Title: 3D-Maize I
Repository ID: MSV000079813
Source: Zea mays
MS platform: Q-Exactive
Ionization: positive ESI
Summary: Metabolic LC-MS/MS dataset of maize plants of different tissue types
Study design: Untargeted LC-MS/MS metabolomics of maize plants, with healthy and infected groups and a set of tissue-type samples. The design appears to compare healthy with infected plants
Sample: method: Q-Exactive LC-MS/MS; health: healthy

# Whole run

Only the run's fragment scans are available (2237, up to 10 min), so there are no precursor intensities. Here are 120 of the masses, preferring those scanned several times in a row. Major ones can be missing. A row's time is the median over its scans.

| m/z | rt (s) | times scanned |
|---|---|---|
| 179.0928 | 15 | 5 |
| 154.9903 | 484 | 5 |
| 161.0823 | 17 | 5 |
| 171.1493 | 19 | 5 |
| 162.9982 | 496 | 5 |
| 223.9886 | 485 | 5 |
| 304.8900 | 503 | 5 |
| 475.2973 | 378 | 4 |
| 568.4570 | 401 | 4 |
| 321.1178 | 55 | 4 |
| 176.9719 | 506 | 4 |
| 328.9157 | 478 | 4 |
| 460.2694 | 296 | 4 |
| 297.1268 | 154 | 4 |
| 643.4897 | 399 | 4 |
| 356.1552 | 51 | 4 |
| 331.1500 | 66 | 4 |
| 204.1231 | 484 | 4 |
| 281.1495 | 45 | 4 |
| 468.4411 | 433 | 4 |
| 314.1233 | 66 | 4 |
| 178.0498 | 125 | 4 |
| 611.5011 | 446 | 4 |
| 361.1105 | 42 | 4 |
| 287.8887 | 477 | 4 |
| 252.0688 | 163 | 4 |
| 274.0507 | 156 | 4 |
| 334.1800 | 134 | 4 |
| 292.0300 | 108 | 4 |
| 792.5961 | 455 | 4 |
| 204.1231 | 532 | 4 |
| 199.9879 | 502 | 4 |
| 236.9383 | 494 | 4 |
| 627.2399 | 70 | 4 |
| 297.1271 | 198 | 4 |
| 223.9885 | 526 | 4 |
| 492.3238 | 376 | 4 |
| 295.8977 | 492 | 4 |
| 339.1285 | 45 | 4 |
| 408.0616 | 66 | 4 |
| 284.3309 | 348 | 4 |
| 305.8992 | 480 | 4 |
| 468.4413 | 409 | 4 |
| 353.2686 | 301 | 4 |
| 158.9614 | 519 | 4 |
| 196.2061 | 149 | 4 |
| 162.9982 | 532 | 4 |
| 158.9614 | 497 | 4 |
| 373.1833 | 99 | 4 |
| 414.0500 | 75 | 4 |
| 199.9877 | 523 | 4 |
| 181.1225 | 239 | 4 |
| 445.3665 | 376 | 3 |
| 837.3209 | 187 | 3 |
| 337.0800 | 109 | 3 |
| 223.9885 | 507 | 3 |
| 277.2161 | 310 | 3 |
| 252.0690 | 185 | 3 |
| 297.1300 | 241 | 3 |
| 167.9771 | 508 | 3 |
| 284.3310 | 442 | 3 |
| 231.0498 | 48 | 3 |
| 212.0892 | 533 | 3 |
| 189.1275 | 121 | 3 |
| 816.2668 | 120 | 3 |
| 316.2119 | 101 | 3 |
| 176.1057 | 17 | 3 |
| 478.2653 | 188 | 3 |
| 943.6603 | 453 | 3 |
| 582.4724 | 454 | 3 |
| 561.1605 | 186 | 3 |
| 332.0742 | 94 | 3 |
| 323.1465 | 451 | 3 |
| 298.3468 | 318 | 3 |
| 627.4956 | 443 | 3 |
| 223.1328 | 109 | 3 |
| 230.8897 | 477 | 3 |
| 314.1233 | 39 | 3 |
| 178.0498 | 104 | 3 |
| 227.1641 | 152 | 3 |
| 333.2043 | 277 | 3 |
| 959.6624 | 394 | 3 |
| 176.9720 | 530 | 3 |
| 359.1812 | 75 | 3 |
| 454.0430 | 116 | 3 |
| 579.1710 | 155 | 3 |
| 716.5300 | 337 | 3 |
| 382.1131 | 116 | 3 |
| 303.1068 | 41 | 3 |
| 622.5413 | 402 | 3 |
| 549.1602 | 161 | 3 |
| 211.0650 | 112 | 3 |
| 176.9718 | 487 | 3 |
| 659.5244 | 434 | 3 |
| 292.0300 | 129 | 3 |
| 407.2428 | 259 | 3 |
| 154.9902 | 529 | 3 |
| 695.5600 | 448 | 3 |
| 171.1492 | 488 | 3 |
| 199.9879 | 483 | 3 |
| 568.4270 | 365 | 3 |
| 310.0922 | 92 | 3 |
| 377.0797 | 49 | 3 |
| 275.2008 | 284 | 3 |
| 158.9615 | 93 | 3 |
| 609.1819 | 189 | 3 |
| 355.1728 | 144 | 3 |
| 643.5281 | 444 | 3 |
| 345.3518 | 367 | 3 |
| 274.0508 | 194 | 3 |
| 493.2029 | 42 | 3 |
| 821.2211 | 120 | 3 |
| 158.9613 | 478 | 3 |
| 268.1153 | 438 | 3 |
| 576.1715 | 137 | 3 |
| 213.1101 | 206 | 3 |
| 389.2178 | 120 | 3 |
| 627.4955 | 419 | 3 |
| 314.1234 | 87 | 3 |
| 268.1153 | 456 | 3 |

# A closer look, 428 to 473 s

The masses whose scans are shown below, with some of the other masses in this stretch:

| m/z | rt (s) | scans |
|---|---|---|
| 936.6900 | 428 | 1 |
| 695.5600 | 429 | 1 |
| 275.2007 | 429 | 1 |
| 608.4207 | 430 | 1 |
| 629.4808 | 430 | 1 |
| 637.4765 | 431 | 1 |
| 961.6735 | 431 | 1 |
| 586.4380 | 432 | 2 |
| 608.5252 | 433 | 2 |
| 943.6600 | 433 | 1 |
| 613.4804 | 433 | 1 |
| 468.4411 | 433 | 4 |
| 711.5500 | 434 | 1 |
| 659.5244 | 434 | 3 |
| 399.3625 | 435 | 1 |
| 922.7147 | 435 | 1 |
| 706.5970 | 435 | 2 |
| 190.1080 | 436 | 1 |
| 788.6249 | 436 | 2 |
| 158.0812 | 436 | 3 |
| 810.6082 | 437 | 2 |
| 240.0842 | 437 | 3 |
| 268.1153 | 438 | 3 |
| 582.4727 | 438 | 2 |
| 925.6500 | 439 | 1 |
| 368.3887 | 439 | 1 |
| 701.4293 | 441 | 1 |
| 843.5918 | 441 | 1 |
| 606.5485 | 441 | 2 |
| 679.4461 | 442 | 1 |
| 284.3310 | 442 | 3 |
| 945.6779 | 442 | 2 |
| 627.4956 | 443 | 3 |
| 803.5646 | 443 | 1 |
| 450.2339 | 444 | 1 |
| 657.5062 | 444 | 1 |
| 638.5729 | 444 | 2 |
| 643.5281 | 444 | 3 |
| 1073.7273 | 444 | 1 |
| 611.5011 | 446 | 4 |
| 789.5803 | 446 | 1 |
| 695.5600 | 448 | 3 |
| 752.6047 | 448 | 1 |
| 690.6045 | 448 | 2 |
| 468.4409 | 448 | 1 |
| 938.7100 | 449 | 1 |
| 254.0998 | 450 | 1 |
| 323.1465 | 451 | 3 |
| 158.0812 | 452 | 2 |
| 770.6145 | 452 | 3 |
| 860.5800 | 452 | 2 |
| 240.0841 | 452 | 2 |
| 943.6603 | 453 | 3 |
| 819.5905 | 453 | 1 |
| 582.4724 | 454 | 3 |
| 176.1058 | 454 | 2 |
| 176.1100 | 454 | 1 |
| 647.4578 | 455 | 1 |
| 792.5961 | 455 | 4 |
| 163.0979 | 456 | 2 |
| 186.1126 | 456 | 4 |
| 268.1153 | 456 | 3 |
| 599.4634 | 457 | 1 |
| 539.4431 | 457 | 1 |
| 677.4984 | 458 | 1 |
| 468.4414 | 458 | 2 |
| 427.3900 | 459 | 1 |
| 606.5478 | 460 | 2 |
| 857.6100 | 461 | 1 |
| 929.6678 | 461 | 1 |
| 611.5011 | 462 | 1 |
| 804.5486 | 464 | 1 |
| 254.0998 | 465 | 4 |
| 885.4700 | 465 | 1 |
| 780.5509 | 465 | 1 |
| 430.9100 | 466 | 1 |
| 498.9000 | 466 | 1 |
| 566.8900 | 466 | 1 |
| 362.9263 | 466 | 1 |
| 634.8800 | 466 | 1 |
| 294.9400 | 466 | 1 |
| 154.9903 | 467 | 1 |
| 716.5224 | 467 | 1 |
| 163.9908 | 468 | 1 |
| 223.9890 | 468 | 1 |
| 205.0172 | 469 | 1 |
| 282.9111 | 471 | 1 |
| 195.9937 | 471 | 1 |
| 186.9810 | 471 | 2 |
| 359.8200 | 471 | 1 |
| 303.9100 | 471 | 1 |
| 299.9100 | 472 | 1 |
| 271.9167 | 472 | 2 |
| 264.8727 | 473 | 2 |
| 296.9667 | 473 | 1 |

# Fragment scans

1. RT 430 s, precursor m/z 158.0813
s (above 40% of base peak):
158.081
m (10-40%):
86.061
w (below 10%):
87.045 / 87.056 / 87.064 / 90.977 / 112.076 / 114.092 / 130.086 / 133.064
Composition C7H12NO3+; not identified further. Estimated probability 1.00.
Assigned peaks:
- 158.081: precursor
- 112.076: C6H10NO+ (loss of CH2O2)
- 86.061: C4H8NO+ (loss of C3H4O2)

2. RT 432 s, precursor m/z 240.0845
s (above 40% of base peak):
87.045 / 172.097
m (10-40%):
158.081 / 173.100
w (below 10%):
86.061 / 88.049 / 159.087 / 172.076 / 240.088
Likely formula C9H15NO5 ([M+Na]+, ion C9H15NNaO5+). Another ion of the same compound would help confirm this. Estimated probability 0.92.
Assigned peaks:
- 172.097: C8H14NO3+ (loss of CHNaO2)
- 158.081: C7H12NO3+ (loss of C2H3NaO2)
- 87.045: C4H7O2+ (loss of C5H8NNaO3)
- 86.061: C4H8NO+ (loss of C5H7NaO4)

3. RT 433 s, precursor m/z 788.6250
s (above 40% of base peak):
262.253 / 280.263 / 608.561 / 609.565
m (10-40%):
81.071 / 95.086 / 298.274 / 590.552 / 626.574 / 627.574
Likely formula C44H85NO10 ([M+H]+, ion C44H86NO10+). Estimated probability 0.98. Likely class: Fatty Acyls.
Assigned peaks:
- 627.574: C42H75O3+
- 626.574: C38H76NO5+ (loss of C6H10O5)
- 609.565: C42H73O2+
- 608.561: C38H74NO4+ (loss of C6H12O6)
- 590.552: C38H72NO3+ (loss of C6H14O7)
- 298.274: C18H36NO2+
- 280.263: C18H34NO+
- 262.253: C18H32N+
- 95.086: C7H11+
- 81.071: C6H9+

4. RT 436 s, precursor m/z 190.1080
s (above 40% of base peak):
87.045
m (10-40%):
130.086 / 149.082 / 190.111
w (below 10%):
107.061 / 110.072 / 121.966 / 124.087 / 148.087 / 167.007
Composition C8H16NO4+; not identified further. Estimated probability 0.91.
Assigned peaks:
- 149.082: C6H13O4+ (loss of C2H3N)
- 130.086: C6H12NO2+ (loss of C2H4O2)
- 87.045: C4H7O2+ (loss of C4H9NO2)

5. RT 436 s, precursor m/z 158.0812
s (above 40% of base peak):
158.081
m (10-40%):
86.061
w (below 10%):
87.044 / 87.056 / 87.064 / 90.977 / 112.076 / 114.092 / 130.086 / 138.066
Composition C7H12NO3+; not identified further. Estimated probability 1.00.
Assigned peaks:
- 158.081: precursor
- 112.076: C6H10NO+ (loss of CH2O2)
- 86.061: C4H8NO+ (loss of C3H4O2)

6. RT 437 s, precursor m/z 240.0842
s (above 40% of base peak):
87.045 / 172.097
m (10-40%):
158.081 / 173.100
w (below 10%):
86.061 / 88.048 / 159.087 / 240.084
Likely formula C9H15NO5 ([M+Na]+, ion C9H15NNaO5+). Estimated probability 0.92. Likely class: Carboxylic acids and derivatives. Another ion of the same compound would help confirm this.
Assigned peaks:
- 240.084: precursor
- 172.097: C8H14NO3+ (loss of CHNaO2)
- 158.081: C7H12NO3+ (loss of C2H3NaO2)
- 87.045: C4H7O2+ (loss of C5H8NNaO3)
- 86.061: C4H8NO+ (loss of C5H7NaO4)

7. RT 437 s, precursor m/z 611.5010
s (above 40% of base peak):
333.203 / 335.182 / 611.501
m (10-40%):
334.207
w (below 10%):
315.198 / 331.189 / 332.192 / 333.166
Ranked ion formulas (unconfirmed): C35H67N2O6+, score 0.24.

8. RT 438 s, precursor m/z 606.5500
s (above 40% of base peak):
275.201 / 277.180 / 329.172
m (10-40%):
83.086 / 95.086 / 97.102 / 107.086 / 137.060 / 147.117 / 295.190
Fragments with one fitting formula: 147.117 C11H15+, 107.086 C8H11+, 97.102 C7H13+, 95.086 C7H11+, 83.086 C6H11+.

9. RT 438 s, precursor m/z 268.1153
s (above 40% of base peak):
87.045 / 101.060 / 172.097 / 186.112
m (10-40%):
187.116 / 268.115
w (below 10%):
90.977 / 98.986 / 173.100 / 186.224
Likely formula C11H19NO5 ([M+Na]+, ion C11H19NNaO5+). Estimated probability 0.82. Likely class: Carboxylic acids and derivatives. Another ion of the same compound would help confirm this.
Assigned peaks:
- 268.115: precursor
- 186.112: C9H16NO3+ (loss of C2H3NaO2)
- 172.097: C8H14NO3+ (loss of C3H5NaO2)
- 101.060: C5H9O2+ (loss of C6H10NNaO3)
- 87.045: C4H7O2+ (loss of C7H12NNaO3)

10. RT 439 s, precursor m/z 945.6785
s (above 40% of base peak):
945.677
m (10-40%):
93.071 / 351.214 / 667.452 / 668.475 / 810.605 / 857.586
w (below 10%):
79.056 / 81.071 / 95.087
No annotation.

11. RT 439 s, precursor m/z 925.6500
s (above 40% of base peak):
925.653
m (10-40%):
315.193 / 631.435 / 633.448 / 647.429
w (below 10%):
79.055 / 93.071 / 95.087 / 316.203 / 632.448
Unknown.

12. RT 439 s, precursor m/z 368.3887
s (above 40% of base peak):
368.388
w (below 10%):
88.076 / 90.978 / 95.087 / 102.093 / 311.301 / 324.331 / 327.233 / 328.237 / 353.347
Ion formula probably C24H50NO+.

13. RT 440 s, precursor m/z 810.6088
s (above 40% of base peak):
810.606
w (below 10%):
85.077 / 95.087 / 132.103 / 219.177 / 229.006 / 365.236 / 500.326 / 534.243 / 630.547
Comes out with scan 3, and together they fit one molecule, C44H85NO10, as [M+H]+ there and [M+Na]+ here. That would make the ion C44H85NNaO10+.

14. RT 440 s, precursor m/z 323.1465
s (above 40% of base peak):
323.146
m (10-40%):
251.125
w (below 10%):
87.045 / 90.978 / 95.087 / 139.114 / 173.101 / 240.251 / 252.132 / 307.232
Ion formula probably C15H24NaO6+.

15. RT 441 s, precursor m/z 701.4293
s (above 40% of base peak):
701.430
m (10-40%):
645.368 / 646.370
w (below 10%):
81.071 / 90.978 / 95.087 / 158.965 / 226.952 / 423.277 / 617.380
Likely formula C42H63O5P ([M+Na]+, ion C42H63NaO5P+). Estimated probability 0.78. Likely class: Organic phosphoric acids and derivatives. Another ion of the same compound would help confirm this.
Assigned peaks:
- 701.430: precursor
- 645.368: C38H55NaO5P+ (loss of C4H8)
- 617.380: C39H54O4P+
- 95.087: C7H11+
- 81.071: C6H9+

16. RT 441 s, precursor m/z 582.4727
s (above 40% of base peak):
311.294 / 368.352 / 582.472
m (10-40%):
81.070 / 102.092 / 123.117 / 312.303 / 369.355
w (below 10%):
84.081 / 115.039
Composition C34H64NO6+; not identified further. Estimated probability 0.93.
Assigned peaks:
- 582.472: precursor
- 368.352: C23H46NO2+
- 311.294: C20H39O2+
- 115.039: C5H7O3+
- 102.092: C5H12NO+
- 84.081: C5H10N+
- 81.070: C6H9+

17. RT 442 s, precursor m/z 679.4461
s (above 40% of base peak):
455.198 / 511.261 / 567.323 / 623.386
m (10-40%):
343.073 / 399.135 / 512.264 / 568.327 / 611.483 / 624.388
Elutes with scan 15, and the two masses fit one molecule, C42H63O5P, as [M+Na]+ there and [M+H]+ here. The ion is then C42H64O5P+.
Assigned peaks:
- 623.386: C38H56O5P+ (loss of C4H8)
- 567.323: C34H48O5P+ (loss of C8H16)
- 511.261: C30H40O5P+ (loss of C12H24)
- 455.198: C26H32O5P+
- 399.135: C22H24O5P+
- 343.073: C18H16O5P+

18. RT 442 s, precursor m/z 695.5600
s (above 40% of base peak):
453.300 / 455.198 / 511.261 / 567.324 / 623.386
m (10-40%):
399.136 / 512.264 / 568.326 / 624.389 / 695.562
Ion formula probably C43H76NaO5+. Another ion of the same compound would help confirm this. Much of the strong signal is not assigned to this ion.

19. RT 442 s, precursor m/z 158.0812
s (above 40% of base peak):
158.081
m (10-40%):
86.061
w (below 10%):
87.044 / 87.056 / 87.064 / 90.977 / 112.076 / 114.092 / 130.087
Composition C7H12NO3+; not identified further. Estimated probability 1.00.
Assigned peaks:
- 158.081: precursor
- 112.076: C6H10NO+ (loss of CH2O2)
- 86.061: C4H8NO+ (loss of C3H4O2)

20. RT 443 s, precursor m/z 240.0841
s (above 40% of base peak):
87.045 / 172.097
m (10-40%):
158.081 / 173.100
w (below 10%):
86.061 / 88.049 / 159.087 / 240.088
Likely formula C9H15NO5 ([M+Na]+, ion C9H15NNaO5+). Estimated probability 0.92. Likely class: Carboxylic acids and derivatives. Another ion of the same compound would help confirm this.
Assigned peaks:
- 172.097: C8H14NO3+ (loss of CHNaO2)
- 158.081: C7H12NO3+ (loss of C2H3NaO2)
- 87.045: C4H7O2+ (loss of C5H8NNaO3)
- 86.061: C4H8NO+ (loss of C5H7NaO4)

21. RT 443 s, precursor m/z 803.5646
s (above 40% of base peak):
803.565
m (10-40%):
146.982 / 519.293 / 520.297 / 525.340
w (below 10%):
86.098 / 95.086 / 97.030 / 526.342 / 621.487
Fragments with one fitting formula: 95.086 C7H11+.

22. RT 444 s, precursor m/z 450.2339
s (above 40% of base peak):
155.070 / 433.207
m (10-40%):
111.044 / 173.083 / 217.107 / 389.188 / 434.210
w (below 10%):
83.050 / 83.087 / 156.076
Composition C20H36NO10+; not identified further. Estimated probability 0.99. Likely class: Carboxylic acids and derivatives.
Assigned peaks:
- 433.207: C20H33O10+ (loss of NH3)
- 217.107: C10H17O5+
- 173.083: C11H11NO+•
- 155.070: C8H11O3+
- 111.044: C6H7O2+

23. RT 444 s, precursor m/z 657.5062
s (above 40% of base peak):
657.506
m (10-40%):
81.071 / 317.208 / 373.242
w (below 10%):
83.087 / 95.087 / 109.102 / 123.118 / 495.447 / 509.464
Ion formula probably C39H70NaO6+.

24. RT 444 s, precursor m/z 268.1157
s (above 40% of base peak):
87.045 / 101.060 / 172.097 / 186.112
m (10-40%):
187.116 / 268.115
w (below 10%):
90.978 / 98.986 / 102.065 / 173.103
Likely formula C11H19NO5 ([M+Na]+, ion C11H19NNaO5+). Another ion of the same compound would help confirm this. Estimated probability 0.81.
Assigned peaks:
- 268.115: precursor
- 186.112: C9H16NO3+ (loss of C2H3NaO2)
- 172.097: C8H14NO3+ (loss of C3H5NaO2)
- 101.060: C5H9O2+ (loss of C6H10NNaO3)
- 87.045: C4H7O2+ (loss of C7H12NNaO3)

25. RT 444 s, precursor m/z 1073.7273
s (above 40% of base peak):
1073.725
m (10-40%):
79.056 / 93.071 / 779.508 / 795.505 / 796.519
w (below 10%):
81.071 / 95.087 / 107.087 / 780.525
Not annotated.

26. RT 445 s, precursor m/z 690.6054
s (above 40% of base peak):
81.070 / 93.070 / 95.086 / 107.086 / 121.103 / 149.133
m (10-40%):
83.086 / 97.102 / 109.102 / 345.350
Ion formula probably C43H80NO5+.
Assigned peaks:
- 149.133: C11H17+
- 109.102: C8H13+
- 107.086: C8H11+
- 97.102: C7H13+
- 95.086: C7H11+
- 93.070: C7H9+
- 83.086: C6H11+
- 81.070: C6H9+

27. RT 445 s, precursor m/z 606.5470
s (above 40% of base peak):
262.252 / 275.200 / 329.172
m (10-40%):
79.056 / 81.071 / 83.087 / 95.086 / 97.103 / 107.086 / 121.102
Fragments with one fitting formula: 107.086 C8H11+, 95.086 C7H11+.

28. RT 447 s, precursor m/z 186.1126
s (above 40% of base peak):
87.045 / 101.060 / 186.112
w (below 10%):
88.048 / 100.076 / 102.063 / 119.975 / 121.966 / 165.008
Composition C9H16NO3+; not identified further. Estimated probability 0.99.
Assigned peaks:
- 186.112: precursor
- 101.060: C5H9O2+ (loss of C4H7NO)
- 100.076: C5H10NO+ (loss of C4H6O2)
- 87.045: C4H7O2+ (loss of C5H9NO)

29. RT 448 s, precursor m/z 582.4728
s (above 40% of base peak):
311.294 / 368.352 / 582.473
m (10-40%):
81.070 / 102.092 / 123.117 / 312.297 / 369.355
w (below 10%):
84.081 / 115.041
Composition C34H64NO6+; not identified further. Estimated probability 0.93.
Assigned peaks:
- 582.473: precursor
- 368.352: C23H46NO2+
- 311.294: C20H39O2+
- 102.092: C5H12NO+
- 84.081: C5H10N+
- 81.070: C6H9+

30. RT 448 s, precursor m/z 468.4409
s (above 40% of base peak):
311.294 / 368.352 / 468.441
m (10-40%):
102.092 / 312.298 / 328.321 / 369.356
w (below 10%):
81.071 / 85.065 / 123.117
Tentatively CCCCCCCCCCCCCCCCCC(=O)OCCN1C(C)(C)CC(O)CC1(C)C or a related isomer (C29H57NO3, [M+H]+). Estimated probability 0.62.
Assigned peaks:
- 468.441: precursor
- 368.352: C23H46NO2+ (loss of C6H12O)
- 328.321: C20H42NO2+ (loss of C9H16O)
- 311.294: C20H39O2+ (loss of C9H19NO)
- 102.092: C5H12NO+
- 85.065: C5H9O+

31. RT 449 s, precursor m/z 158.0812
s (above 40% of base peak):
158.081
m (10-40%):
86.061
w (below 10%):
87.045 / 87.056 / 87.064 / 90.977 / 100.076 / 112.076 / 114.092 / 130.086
Composition C7H12NO3+; not identified further. Estimated probability 1.00.
Assigned peaks:
- 158.081: precursor
- 112.076: C6H10NO+ (loss of CH2O2)
- 86.061: C4H8NO+ (loss of C3H4O2)

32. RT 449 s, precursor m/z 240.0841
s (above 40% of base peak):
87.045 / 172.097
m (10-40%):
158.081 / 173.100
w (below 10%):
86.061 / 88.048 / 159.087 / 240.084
Likely formula C9H15NO5 ([M+Na]+, ion C9H15NNaO5+). Estimated probability 0.92. Likely class: Carboxylic acids and derivatives. Another ion of the same compound would help confirm this.
Assigned peaks:
- 240.084: precursor
- 172.097: C8H14NO3+ (loss of CHNaO2)
- 158.081: C7H12NO3+ (loss of C2H3NaO2)
- 87.045: C4H7O2+ (loss of C5H8NNaO3)

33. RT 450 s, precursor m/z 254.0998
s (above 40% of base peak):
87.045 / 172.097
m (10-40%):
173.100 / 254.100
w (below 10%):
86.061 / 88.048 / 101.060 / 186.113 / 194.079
[M+Na]+ of C10H17NO5; best candidate, uncertain: 2-[acetyl(2-acetyloxyethyl)amino]ethyl acetate, CC(=O)OCCN(CCOC(C)=O)C(C)=O. Estimated probability 0.65. Likely class: Carboxylic acids and derivatives.
Chance of each structure for C10H17NO5 [M+Na]+:
- 2-[acetyl(2-acetyloxyethyl)amino]ethyl acetate, CC(=O)OCCN(CCOC(C)=O)C(C)=O 0.65
- not listed 0.35
Assigned peaks:
- 254.100: precursor
- 194.079: C8H13NNaO3+ (loss of C2H4O2)
- 186.113: C9H16NO3+ (loss of CHNaO2)
- 172.097: C8H14NO3+ (loss of C2H3NaO2)
- 101.060: C5H9O2+ (loss of C5H8NNaO3)
- 87.045: C4H7O2+ (loss of C6H10NNaO3)

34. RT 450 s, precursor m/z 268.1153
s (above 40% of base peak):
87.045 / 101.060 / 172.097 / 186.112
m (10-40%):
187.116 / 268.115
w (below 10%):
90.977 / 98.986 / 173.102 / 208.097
Likely formula C11H19NO5 ([M+Na]+, ion C11H19NNaO5+). Estimated probability 0.82. Likely class: Carboxylic acids and derivatives. Another ion of the same compound would help confirm this.
Assigned peaks:
- 268.115: precursor
- 208.097: C11H14NO3+
- 186.112: C9H16NO3+ (loss of C2H3NaO2)
- 172.097: C8H14NO3+ (loss of C3H5NaO2)
- 101.060: C5H9O2+ (loss of C6H10NNaO3)
- 87.045: C4H7O2+ (loss of C7H12NNaO3)

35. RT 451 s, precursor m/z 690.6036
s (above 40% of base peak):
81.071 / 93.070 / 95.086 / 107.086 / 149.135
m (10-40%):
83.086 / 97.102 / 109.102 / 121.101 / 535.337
Ion formula probably C43H80NO5+.
Assigned peaks:
- 109.102: C8H13+
- 107.086: C8H11+
- 97.102: C7H13+
- 95.086: C7H11+
- 93.070: C7H9+
- 83.086: C6H11+
- 81.071: C6H9+

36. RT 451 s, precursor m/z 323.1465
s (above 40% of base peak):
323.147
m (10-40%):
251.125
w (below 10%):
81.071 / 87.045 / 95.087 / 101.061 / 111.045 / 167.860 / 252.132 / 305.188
Ion formula probably C15H24NaO6+. Estimated probability 0.66.
Chance of each structure for C15H24O6 [M+Na]+:
- 2-[2-(2-prop-2-enoyloxypropoxy)propoxy]propyl prop-2-enoate, C=CC(=O)OCC(C)OCC(C)OCC(C)OC(=O)C=C 0.13
- C=CC(=O)OCC(O)CCCCCC(O)COC(=O)C=C (in silico) 0.04
- not listed 0.83
Assigned peaks:
- 323.147: precursor
- 251.125: C12H20NaO4+ (loss of C3H4O2)
- 111.045: C6H7O2+
- 101.061: C5H9O2+
- 95.087: C7H11+
- 87.045: C4H7O2+
- 81.071: C6H9+

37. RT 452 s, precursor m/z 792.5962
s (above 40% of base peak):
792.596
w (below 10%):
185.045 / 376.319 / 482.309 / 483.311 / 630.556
Likely formula C44H83NO9 ([M+Na]+, ion C44H83NNaO9+). Estimated probability 0.90. Likely class: Sphingolipids.
Assigned peaks:
- 792.596: precursor
- 482.309: C24H45NNaO7+
- 376.319: C22H43NNaO2+
- 185.045: C8H9O5+

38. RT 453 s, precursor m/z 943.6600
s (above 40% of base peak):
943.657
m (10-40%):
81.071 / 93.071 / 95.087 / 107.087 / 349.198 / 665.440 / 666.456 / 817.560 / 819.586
Unassigned.

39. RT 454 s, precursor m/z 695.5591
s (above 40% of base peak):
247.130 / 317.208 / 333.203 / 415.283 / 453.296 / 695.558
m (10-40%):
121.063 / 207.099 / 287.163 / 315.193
Ion formula probably C43H76NaO5+.
Assigned peaks:
- 695.558: precursor
- 415.283: C24H40NaO4+
- 333.203: C18H30NaO4+
- 317.208: C18H30NaO3+
- 315.193: C18H28NaO3+
- 287.163: C16H24NaO3+
- 247.130: C13H20NaO3+
- 207.099: C10H16NaO3+
- 121.063: C6H10NaO+

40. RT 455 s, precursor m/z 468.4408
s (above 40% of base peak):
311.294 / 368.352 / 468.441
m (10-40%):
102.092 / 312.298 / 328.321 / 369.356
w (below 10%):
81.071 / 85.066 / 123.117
Ranked ion formulas (unconfirmed): C29H58NO3+, score 0.76. The first would be C29H57NO3 as [M+H]+. Assuming C29H58NO3+: fragment formulas: 368.352 C23H46NO2+, 328.321 C20H42NO2+, 311.294 C20H39O2+, 102.092 C5H12NO+.

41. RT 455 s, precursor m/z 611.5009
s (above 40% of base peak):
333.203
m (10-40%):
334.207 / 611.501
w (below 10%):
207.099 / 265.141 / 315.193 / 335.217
Ranked ion formulas (unconfirmed): C35H67N2O6+, score 0.18.

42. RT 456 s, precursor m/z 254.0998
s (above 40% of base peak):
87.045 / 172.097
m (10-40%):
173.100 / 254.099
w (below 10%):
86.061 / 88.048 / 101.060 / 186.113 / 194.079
[M+Na]+ of C10H17NO5; best candidate, uncertain: 2-[acetyl(2-acetyloxyethyl)amino]ethyl acetate, CC(=O)OCCN(CCOC(C)=O)C(C)=O. Estimated probability 0.65. Likely class: Carboxylic acids and derivatives.
Chance of each structure for C10H17NO5 [M+Na]+:
- 2-[acetyl(2-acetyloxyethyl)amino]ethyl acetate, CC(=O)OCCN(CCOC(C)=O)C(C)=O 0.65
- not listed 0.35
Assigned peaks:
- 254.099: precursor
- 194.079: C8H13NNaO3+ (loss of C2H4O2)
- 186.113: C9H16NO3+ (loss of CHNaO2)
- 172.097: C8H14NO3+ (loss of C2H3NaO2)
- 101.060: C5H9O2+ (loss of C5H8NNaO3)
- 87.045: C4H7O2+ (loss of C6H10NNaO3)

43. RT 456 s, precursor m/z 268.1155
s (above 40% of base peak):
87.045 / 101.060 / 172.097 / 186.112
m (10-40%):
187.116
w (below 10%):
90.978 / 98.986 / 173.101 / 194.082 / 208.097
Likely formula C11H19NO5 ([M+Na]+, ion C11H19NNaO5+). Estimated probability 0.82. Likely class: Carboxylic acids and derivatives. Another ion of the same compound would help confirm this.
Assigned peaks:
- 208.097: C11H14NO3+
- 186.112: C9H16NO3+ (loss of C2H3NaO2)
- 172.097: C8H14NO3+ (loss of C3H5NaO2)
- 101.060: C5H9O2+ (loss of C6H10NNaO3)
- 87.045: C4H7O2+ (loss of C7H12NNaO3)

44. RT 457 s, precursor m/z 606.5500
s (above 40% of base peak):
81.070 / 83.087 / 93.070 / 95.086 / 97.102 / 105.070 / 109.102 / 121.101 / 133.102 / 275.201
Fragments with one fitting formula: 133.102 C10H13+, 109.102 C8H13+, 105.070 C8H9+, 97.102 C7H13+, 95.086 C7H11+, 93.070 C7H9+, 81.070 C6H9+.

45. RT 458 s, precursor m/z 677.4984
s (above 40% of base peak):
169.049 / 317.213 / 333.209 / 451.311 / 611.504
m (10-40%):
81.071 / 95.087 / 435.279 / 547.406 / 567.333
Ion formula probably C40H69O8+.

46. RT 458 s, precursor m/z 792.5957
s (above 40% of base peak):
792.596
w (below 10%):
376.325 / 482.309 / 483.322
Probably HexCer 38:2;O3, C44H83NO9, as [M+Na]+. This scan alone may not settle the call. Estimated probability 0.73.
Assigned peaks:
- 792.596: precursor
- 483.322: C26H45NO7+•
- 482.309: C24H45NNaO7+

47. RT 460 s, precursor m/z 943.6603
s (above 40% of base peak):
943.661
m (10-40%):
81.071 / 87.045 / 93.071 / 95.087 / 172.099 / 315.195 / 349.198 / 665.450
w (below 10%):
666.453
Fragments with one fitting formula: 81.071 C6H9+.

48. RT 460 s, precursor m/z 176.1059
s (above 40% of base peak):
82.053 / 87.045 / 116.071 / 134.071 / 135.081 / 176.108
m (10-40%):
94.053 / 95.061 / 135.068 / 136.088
Ion formula probably C11H14NO+.

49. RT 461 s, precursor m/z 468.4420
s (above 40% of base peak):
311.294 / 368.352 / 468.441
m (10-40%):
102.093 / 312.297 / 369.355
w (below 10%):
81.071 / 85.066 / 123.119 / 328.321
Ion formula probably C29H58NO3+. This spectrum alone may not be enough to confirm it. Estimated probability 0.67.
Assigned peaks:
- 468.441: precursor
- 368.352: C23H46NO2+ (loss of C6H12O)
- 328.321: C20H42NO2+ (loss of C9H16O)
- 311.294: C20H39O2+ (loss of C9H19NO)

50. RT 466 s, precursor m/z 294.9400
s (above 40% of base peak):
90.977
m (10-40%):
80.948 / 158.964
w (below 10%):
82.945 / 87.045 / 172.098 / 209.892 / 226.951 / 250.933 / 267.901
Likely salt cluster ion. Estimated probability 0.80.

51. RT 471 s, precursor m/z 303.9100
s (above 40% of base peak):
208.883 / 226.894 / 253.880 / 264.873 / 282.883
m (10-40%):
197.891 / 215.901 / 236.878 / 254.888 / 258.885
Likely inorganic or metal-containing ion. Estimated probability 0.65.

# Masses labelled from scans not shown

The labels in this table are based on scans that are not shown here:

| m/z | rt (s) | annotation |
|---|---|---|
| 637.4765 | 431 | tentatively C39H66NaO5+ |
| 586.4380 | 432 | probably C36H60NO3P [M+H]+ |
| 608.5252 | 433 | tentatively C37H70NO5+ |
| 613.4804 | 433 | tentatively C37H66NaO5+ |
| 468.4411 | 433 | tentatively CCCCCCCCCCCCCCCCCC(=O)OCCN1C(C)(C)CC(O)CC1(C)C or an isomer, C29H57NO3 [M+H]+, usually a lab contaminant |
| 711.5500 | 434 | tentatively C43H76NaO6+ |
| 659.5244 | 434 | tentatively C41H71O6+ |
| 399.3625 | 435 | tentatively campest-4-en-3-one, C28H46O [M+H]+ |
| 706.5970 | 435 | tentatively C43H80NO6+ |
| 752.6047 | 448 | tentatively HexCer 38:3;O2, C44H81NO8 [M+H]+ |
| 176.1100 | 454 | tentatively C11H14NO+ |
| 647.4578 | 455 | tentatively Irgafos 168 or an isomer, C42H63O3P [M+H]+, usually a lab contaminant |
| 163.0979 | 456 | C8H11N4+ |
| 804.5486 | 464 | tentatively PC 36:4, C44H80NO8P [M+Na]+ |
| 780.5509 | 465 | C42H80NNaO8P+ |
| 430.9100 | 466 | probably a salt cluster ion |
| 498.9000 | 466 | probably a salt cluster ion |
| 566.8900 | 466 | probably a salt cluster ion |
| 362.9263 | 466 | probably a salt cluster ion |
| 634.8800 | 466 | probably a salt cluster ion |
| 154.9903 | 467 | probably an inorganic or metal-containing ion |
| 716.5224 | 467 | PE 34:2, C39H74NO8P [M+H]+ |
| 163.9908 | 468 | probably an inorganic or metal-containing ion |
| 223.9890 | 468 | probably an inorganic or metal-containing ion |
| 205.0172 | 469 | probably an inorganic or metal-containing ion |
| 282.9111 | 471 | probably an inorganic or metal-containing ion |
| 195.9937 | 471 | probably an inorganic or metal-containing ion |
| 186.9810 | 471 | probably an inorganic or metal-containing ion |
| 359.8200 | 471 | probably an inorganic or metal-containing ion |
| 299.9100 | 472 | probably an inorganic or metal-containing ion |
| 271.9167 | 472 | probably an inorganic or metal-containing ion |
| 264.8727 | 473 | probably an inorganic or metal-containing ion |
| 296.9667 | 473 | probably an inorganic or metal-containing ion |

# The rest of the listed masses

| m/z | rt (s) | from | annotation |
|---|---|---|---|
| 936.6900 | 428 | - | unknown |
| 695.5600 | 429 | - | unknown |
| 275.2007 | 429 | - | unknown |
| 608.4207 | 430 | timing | probably [M+Na]+ of the molecule that gives 586.4380 (C36H60NO3P) |
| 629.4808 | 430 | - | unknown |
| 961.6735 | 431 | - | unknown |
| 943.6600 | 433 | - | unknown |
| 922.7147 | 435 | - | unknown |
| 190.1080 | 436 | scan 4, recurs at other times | C8H16NO4+ (perhaps background, or a peak's tail) |
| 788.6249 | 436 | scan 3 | probably C44H85NO10 [M+H]+ |
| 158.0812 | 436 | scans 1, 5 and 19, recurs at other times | C7H12NO3+ (perhaps background, or a peak's tail) |
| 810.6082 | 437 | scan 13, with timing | probably [M+Na]+ of the molecule that gives 788.6249 (C44H85NO10) |
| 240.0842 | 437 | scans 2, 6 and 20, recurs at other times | probably C9H15NO5 [M+Na]+ (perhaps background, or a peak's tail) |
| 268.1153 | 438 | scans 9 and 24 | probably C11H19NO5 [M+Na]+ |
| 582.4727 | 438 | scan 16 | C34H64NO6+ |
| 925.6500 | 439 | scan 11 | unknown |
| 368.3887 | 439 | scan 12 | tentatively C24H50NO+ |
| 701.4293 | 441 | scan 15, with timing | probably [M+Na]+ of the molecule that gives 679.4461 (C42H63O5P) |
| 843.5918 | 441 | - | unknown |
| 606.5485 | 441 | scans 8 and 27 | unknown |
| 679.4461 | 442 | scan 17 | probably C42H63O5P [M+H]+ |
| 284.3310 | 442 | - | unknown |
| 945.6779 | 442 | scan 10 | unknown |
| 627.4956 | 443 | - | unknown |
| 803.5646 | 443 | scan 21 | unknown |
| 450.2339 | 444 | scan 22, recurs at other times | C20H36NO10+ (perhaps background, or a peak's tail) |
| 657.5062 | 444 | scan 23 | tentatively C39H70NaO6+ |
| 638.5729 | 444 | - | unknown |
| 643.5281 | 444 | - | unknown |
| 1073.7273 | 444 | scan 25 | unknown |
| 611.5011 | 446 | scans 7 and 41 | unknown |
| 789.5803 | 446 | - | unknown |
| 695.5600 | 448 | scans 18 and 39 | tentatively C43H76NaO5+ (the spectrum may be mixed) |
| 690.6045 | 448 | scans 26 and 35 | tentatively C43H80NO5+ |
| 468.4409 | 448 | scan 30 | tentatively CCCCCCCCCCCCCCCCCC(=O)OCCN1C(C)(C)CC(O)CC1(C)C or an isomer, C29H57NO3 [M+H]+, usually a lab contaminant |
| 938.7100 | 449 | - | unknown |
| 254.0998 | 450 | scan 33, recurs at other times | tentatively 2-[acetyl(2-acetyloxyethyl)amino]ethyl acetate, C10H17NO5 [M+Na]+, usually a lab contaminant (perhaps background, or a peak's tail) |
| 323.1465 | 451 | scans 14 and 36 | tentatively C15H24NaO6+ |
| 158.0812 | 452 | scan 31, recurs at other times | C7H12NO3+ (perhaps background, or a peak's tail) |
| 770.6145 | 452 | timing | probably [M+H]+ of the molecule that gives 792.5961 (likely HexCer 38:2;O3) |
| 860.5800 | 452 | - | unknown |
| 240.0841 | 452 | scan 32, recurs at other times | probably C9H15NO5 [M+Na]+ (perhaps background, or a peak's tail) |
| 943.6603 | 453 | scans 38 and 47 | unknown |
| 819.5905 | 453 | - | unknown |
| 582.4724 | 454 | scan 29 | C34H64NO6+ |
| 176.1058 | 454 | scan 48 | tentatively C11H14NO+ |
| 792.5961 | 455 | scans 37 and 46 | likely HexCer 38:2;O3, C44H83NO9 [M+Na]+ |
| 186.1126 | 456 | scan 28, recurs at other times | C9H16NO3+ (perhaps background, or a peak's tail) |
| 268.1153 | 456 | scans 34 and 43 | probably C11H19NO5 [M+Na]+ |
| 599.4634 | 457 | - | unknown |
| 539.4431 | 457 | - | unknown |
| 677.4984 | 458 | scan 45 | tentatively C40H69O8+ |
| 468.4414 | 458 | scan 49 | tentatively C29H58NO3+ |
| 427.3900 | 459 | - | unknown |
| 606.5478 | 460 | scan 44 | unknown |
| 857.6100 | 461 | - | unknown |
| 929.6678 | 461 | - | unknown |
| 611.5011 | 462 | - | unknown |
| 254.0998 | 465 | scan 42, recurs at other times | tentatively 2-[acetyl(2-acetyloxyethyl)amino]ethyl acetate, C10H17NO5 [M+Na]+, usually a lab contaminant (perhaps background, or a peak's tail) |
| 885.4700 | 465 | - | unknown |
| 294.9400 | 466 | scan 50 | probably a salt cluster ion |
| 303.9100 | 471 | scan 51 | probably an inorganic or metal-containing ion |

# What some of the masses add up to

- At 432 s, 2 masses probably come from one molecule, C36H60NO3P: 586.4380 [M+H]+ and 608.4207 [M+Na]+.
- At 436 s, 2 masses probably come from one molecule, C44H85NO10: 788.6249 [M+H]+ and 810.6082 [M+Na]+.
- At 442 s, 2 masses probably come from one molecule, C42H63O5P: 679.4461 [M+H]+ and 701.4293 [M+Na]+.
- At 455 s, 2 masses probably come from one molecule, likely HexCer 38:2;O3 (C44H83NO9): 792.5961 [M+Na]+ and 770.6145 [M+H]+.